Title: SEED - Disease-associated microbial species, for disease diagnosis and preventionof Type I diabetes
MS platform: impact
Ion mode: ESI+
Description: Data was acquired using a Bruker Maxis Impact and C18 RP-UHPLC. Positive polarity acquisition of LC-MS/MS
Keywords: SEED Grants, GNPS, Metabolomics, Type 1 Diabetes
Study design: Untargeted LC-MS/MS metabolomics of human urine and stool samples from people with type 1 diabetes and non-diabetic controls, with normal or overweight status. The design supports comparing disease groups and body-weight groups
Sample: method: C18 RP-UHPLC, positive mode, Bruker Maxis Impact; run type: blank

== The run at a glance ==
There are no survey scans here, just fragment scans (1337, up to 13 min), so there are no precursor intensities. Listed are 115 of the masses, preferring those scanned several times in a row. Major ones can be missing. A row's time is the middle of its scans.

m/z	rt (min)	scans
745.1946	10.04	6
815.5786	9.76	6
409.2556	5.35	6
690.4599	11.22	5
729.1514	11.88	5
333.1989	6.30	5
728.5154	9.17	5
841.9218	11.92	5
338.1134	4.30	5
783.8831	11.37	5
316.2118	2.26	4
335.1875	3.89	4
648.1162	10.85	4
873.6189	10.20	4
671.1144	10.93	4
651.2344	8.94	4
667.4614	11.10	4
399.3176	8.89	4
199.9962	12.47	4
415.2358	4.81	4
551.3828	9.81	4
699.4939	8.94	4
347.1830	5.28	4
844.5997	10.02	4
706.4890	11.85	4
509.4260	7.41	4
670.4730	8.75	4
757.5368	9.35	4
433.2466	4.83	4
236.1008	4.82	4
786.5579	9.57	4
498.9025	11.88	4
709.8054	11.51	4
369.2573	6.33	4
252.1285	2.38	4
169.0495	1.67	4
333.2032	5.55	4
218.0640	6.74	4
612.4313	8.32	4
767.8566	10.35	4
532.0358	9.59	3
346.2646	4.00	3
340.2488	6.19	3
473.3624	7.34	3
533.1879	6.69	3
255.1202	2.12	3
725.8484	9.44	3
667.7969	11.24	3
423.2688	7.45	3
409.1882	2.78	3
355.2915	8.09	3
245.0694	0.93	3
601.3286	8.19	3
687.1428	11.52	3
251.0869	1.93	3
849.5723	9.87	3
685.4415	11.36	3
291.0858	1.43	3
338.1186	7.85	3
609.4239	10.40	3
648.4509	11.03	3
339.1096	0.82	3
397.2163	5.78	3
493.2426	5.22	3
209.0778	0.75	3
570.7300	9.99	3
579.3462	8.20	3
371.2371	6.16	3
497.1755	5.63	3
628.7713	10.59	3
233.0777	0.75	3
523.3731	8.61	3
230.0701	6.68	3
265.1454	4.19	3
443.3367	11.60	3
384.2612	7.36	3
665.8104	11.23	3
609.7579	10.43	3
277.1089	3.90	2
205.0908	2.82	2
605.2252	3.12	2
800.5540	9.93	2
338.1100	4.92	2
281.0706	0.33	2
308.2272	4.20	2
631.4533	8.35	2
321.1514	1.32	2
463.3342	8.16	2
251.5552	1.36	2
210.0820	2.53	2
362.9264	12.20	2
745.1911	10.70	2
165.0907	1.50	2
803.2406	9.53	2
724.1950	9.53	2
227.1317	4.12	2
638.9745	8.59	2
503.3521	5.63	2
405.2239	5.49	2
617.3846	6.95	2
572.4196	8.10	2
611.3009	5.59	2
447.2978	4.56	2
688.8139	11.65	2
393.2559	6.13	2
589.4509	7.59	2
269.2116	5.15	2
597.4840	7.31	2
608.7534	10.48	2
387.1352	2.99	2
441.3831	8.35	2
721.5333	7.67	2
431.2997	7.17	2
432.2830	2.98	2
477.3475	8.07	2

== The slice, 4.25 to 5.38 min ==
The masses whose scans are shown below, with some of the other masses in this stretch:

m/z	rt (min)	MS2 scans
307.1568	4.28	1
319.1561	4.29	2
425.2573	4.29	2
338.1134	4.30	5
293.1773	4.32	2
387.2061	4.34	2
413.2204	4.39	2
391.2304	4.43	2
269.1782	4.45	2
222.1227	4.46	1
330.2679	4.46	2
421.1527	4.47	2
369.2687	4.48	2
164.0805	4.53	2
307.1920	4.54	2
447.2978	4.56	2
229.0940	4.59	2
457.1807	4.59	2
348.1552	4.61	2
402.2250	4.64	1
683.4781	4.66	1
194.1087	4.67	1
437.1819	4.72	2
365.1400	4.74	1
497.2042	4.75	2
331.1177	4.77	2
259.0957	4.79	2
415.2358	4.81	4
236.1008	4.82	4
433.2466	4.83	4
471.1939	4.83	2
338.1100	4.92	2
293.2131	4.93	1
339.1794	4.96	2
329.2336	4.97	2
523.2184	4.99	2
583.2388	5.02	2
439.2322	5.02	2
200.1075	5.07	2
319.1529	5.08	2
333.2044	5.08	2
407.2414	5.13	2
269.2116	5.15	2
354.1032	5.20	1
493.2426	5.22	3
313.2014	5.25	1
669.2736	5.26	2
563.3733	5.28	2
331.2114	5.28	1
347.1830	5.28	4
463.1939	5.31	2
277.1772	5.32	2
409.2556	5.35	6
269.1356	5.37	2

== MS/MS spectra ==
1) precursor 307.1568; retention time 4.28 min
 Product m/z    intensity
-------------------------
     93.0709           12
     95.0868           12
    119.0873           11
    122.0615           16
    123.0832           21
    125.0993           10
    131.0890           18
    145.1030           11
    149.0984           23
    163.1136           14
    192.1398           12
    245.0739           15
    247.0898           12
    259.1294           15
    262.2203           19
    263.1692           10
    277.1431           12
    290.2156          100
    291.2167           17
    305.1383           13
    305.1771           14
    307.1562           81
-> Neutral losses: CO2 to 263.1692, C6H10O5 to 145.1030. Low-mass fragments fit 95.0868 C7H11+, 93.0709 C7H9+.

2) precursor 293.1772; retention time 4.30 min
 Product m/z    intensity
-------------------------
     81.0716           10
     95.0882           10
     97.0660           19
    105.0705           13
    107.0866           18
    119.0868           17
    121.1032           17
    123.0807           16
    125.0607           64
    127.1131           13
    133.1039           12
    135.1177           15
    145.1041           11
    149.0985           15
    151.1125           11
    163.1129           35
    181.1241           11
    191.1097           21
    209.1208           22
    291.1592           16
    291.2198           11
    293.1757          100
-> Low-mass fragments fit 135.1177 C10H15+, 121.1032 C9H13+, 107.0866 C8H11+, 81.0716 C6H9+. Candidate ion formulas, none certain: C14H29O4S+, score 0.12.

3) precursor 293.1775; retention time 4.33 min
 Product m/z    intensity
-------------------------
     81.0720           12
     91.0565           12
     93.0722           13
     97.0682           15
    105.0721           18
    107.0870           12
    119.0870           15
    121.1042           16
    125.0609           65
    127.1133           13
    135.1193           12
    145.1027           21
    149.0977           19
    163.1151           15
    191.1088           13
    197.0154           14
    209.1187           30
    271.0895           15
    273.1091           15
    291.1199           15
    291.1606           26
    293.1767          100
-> Low-mass fragments fit 107.0870 C8H11+. Candidate ion formulas, none certain: C14H29O4S+, score 0.15.

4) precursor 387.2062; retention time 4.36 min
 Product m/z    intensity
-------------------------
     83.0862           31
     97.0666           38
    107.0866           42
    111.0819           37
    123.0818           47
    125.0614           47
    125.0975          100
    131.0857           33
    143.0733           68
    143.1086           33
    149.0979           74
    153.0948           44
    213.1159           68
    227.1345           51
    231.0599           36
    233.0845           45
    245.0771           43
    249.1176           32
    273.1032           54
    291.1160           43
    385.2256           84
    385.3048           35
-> Low-mass fragments fit 143.1086 C8H15O2+, 125.0614 C7H9O2+, 107.0866 C8H11+, 97.0666 C6H9O+, 83.0862 C6H11+.

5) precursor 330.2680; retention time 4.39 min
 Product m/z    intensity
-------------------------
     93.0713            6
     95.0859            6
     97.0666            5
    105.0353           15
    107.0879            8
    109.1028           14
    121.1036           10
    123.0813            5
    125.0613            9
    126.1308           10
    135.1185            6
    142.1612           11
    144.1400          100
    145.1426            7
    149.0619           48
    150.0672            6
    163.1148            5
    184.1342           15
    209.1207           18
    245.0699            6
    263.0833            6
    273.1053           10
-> Ion formula C18H36NO4+; adduct and structure open. This scan alone may not settle the call. (p = 0.93).
Peak assignments:
93.0713 C7H9+
95.0859 C7H11+
97.0666 C6H9O+
105.0353 C7H5O+
109.1028 C8H13+
123.0813 C8H11O+
125.0613 C7H9O2+
135.1185 C10H15+
144.1400 C8H18NO+
184.1342 C10H18NO2+

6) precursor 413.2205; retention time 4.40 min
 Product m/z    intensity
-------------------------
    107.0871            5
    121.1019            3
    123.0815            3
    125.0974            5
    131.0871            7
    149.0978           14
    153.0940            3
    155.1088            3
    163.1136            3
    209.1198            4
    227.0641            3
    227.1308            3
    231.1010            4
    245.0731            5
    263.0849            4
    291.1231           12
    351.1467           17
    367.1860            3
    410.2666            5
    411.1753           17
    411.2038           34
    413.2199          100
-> Low-mass fragments fit 121.1019 C9H13+, 107.0871 C8H11+.

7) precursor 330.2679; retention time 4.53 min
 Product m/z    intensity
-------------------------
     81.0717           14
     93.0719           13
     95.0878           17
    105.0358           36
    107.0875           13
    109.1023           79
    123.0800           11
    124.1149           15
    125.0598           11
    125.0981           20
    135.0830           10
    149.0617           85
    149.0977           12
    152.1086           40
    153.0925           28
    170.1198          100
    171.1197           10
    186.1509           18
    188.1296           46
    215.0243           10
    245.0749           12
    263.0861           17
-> Best ion formula, uncertain: C18H36NO4+. This scan alone may not settle the call. (p = 0.81).
Peak assignments:
81.0717 C6H9+
107.0875 C8H11+
109.1023 C8H13+
123.0800 C8H11O+
125.0598 C7H9O2+
125.0981 C8H13O+
149.0617 C9H9O2+
149.0977 C10H13O+
152.1086 C9H14NO+
153.0925 C9H13O2+
170.1198 C9H16NO2+
186.1509 C10H20NO2+
188.1296 C9H18NO3+

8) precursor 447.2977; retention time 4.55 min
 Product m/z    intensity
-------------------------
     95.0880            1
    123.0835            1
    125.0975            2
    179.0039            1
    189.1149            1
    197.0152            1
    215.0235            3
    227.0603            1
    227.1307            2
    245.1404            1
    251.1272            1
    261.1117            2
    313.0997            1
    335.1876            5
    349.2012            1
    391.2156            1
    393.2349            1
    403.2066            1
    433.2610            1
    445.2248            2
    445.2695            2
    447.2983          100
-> Unknown.

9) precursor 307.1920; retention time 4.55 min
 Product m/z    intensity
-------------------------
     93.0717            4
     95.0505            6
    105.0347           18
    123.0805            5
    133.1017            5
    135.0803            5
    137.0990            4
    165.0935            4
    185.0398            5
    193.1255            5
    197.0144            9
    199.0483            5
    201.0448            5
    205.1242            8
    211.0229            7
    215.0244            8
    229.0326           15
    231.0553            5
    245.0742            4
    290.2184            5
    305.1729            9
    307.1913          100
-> Best ion formula, uncertain: C18H27O4+. This ion alone may not settle the call.

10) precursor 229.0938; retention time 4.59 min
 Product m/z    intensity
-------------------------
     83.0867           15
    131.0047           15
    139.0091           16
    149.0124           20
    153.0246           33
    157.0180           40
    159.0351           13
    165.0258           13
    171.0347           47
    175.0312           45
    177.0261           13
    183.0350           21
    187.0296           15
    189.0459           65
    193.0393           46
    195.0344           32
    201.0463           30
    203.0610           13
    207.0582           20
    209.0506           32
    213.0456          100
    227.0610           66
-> Low-mass fragments fit 83.0867 C6H11+.

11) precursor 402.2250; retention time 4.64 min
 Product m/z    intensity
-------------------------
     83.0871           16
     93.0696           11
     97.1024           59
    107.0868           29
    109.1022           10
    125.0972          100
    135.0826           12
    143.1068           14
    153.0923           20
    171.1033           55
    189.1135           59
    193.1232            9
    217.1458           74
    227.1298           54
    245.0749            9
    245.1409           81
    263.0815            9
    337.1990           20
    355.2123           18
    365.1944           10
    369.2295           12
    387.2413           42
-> Low-mass fragments fit 109.1022 C8H13+, 107.0868 C8H11+, 97.1024 C7H13+, 83.0871 C6H11+. Candidate ion formulas, none certain: C23H32NO5+, score 0.11.

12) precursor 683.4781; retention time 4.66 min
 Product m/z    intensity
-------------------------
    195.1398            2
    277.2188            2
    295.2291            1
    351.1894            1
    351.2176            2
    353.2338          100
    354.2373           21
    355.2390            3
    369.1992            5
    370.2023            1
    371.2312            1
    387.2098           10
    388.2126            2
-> Best ion formula, uncertain: C36H68NaO10+. (p = 0.52)

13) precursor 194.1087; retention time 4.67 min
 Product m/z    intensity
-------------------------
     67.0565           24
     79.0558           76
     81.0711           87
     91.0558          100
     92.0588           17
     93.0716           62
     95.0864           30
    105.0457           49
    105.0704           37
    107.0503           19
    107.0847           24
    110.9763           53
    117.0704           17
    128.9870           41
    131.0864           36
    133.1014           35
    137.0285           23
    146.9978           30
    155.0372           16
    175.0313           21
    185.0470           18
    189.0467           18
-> Not annotated.

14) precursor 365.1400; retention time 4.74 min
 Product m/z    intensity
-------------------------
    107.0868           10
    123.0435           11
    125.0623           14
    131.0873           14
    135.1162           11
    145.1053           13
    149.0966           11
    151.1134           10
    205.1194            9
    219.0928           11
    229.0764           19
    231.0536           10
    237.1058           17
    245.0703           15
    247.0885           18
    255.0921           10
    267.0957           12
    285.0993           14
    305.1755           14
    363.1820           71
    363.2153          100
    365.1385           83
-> Best ion formula, uncertain: C20H22NaO5+. This ion alone may not settle the call.

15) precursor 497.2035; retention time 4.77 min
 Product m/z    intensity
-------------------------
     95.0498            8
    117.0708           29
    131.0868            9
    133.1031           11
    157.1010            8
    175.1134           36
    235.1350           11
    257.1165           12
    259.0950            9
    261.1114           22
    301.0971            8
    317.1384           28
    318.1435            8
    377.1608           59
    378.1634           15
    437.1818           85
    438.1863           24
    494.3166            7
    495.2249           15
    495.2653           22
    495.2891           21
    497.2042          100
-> Neutral losses: C2H4O2 to 437.1818, C6H12O6 to 317.1384. Candidate ion formulas, none certain: C24H33O11+, score 0.27.

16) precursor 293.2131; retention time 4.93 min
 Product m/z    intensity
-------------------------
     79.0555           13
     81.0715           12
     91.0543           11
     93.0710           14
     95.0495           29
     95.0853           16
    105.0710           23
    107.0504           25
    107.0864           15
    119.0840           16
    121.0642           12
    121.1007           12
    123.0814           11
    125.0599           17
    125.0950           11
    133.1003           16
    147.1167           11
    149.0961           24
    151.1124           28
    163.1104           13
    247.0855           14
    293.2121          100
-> Best ion formula, uncertain: C18H29O3+. This scan alone may not settle the call. (p = 0.83).
Peak assignments:
79.0555 C6H7+
81.0715 C6H9+
91.0543 C7H7+
93.0710 C7H9+
95.0495 C6H7O+
95.0853 C7H11+
105.0710 C8H9+
107.0504 C7H7O+
107.0864 C8H11+
119.0840 C9H11+
121.0642 C8H9O+
121.1007 C9H13+
123.0814 C8H11O+
125.0599 C7H9O2+
125.0950 C8H13O+
133.1003 C10H13+
147.1167 C11H15+
149.0961 C10H13O+
151.1124 C10H15O+
163.1104 C11H15O+
293.2121 precursor

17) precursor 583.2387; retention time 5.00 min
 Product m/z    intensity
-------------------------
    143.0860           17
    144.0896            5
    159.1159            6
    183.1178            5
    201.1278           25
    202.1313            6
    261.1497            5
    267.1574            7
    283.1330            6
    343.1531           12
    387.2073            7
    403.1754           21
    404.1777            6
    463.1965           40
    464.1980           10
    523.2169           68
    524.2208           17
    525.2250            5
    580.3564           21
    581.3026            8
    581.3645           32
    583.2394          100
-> Best ion formula, uncertain: C26H40NaO13+. (p = 0.58).
Peak assignments:
143.0860 C11H11+
183.1178 C14H15+
201.1278 C14H17O+
261.1497 C16H21O3+
343.1531 C18H24NaO5+
403.1754 C20H28NaO7+
583.2394 precursor

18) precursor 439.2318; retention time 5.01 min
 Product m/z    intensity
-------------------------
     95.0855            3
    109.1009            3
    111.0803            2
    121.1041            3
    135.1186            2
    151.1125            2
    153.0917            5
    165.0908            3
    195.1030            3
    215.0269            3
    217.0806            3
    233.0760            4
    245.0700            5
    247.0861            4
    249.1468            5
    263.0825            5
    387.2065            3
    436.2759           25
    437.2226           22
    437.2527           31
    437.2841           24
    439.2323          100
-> Low-mass fragments fit 135.1186 C10H15+.

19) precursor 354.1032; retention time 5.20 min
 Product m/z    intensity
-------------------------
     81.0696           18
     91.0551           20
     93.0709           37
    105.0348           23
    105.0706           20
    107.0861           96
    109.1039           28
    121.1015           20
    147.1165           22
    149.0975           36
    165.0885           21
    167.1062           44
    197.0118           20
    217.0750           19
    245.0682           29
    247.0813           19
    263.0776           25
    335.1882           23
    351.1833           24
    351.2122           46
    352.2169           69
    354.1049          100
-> Low-mass fragments fit 93.0709 C7H9+.

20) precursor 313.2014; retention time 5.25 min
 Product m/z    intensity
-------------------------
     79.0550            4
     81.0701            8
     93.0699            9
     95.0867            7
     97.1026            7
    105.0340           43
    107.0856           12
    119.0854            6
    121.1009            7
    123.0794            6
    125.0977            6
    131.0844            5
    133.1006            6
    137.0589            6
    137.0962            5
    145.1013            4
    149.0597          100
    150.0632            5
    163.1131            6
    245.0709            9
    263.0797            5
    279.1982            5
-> Ion C17H29O5+, likely [M+H]+ of C17H28O5; structure open. (p = 0.75).
Peak assignments:
79.0550 C6H7+
81.0701 C6H9+
93.0699 C7H9+
95.0867 C7H11+
97.1026 C7H13+
105.0340 C7H5O+
107.0856 C8H11+
119.0854 C9H11+
121.1009 C9H13+
123.0794 C8H11O+
125.0977 C8H13O+
131.0844 C10H11+
133.1006 C10H13+
137.0589 C8H9O2+
137.0962 C9H13O+
145.1013 C11H13+
149.0597 C9H9O2+
163.1131 C11H15O+

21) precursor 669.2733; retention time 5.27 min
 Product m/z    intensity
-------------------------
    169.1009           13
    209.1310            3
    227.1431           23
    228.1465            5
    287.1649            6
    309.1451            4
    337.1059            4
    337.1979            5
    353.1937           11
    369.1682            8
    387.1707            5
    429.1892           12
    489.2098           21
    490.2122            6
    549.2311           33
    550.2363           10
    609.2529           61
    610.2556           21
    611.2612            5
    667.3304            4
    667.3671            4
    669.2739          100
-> Ion C30H46NaO15+, likely [M+Na]+ of C30H46O15; structure open. This scan alone may not settle the call. (p = 0.70).
Peak assignments:
309.1451 C18H22NaO3+
369.1682 C20H26NaO5+
429.1892 C22H30NaO7+
489.2098 C24H34NaO9+
609.2529 C28H42NaO13+ loss of C2H4O2
669.2739 precursor

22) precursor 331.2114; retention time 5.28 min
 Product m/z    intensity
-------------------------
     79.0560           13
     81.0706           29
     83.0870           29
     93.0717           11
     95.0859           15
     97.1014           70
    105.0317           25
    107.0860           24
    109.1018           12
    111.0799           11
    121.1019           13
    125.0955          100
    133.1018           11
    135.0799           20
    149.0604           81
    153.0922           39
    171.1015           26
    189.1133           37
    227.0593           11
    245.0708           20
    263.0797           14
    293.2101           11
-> Best ion formula, uncertain: C17H31O6+. This ion alone may not settle the call. (p = 0.78).
Peak assignments:
79.0560 C6H7+
81.0706 C6H9+
83.0870 C6H11+
93.0717 C7H9+
95.0859 C7H11+
97.1014 C7H13+
105.0317 C7H5O+
107.0860 C8H11+
109.1018 C8H13+
111.0799 C7H11O+
121.1019 C9H13+
125.0955 C8H13O+
133.1018 C10H13+
135.0799 C9H11O+
149.0604 C9H9O2+
153.0922 C9H13O2+
171.1015 C9H15O3+
189.1133 C9H17O4+

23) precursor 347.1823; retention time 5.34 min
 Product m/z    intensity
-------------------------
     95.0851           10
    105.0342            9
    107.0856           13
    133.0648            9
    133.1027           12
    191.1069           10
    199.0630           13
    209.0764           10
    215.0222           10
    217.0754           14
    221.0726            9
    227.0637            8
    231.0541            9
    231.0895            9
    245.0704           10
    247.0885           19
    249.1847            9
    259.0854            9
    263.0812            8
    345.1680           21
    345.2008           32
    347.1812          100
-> Not annotated.

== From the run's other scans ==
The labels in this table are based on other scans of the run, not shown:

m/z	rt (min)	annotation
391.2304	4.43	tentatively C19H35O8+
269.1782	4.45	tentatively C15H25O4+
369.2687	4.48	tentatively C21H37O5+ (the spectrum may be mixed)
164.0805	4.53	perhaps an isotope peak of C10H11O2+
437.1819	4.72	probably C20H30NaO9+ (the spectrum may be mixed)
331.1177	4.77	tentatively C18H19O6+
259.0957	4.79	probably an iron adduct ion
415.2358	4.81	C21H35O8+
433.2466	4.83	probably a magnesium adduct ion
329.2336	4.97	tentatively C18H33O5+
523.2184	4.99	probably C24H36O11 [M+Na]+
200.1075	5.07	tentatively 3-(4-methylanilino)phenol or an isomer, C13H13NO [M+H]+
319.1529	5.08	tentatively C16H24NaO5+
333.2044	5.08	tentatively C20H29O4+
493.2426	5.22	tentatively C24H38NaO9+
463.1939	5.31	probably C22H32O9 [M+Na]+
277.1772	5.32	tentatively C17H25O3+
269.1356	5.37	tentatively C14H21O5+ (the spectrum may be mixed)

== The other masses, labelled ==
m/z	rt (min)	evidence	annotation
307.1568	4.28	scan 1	unlabelled
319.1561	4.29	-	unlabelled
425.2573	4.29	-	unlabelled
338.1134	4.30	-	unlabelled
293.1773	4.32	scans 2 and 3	unlabelled
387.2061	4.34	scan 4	unlabelled
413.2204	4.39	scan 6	unlabelled
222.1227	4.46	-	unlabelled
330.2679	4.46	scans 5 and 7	probably C18H36NO4+
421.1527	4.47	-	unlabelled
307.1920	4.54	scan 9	tentatively C18H27O4+
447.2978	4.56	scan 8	unlabelled
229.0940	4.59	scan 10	unlabelled
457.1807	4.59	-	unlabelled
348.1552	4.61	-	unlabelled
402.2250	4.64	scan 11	unlabelled
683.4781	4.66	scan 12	tentatively C36H68NaO10+
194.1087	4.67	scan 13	unlabelled
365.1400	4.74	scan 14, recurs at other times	tentatively C20H22NaO5+ (perhaps background, or a peak's tail)
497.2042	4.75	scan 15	unlabelled
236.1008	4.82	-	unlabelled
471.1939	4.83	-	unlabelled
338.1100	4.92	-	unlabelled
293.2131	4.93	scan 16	tentatively C18H29O3+
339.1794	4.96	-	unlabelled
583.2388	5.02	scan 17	tentatively C26H40NaO13+
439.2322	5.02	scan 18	unlabelled
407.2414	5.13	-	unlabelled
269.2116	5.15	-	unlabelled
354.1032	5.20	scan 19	unlabelled
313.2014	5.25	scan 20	probably C17H28O5 [M+H]+
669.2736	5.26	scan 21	probably C30H46O15 [M+Na]+
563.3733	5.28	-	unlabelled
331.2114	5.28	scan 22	tentatively C17H31O6+
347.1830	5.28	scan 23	unlabelled
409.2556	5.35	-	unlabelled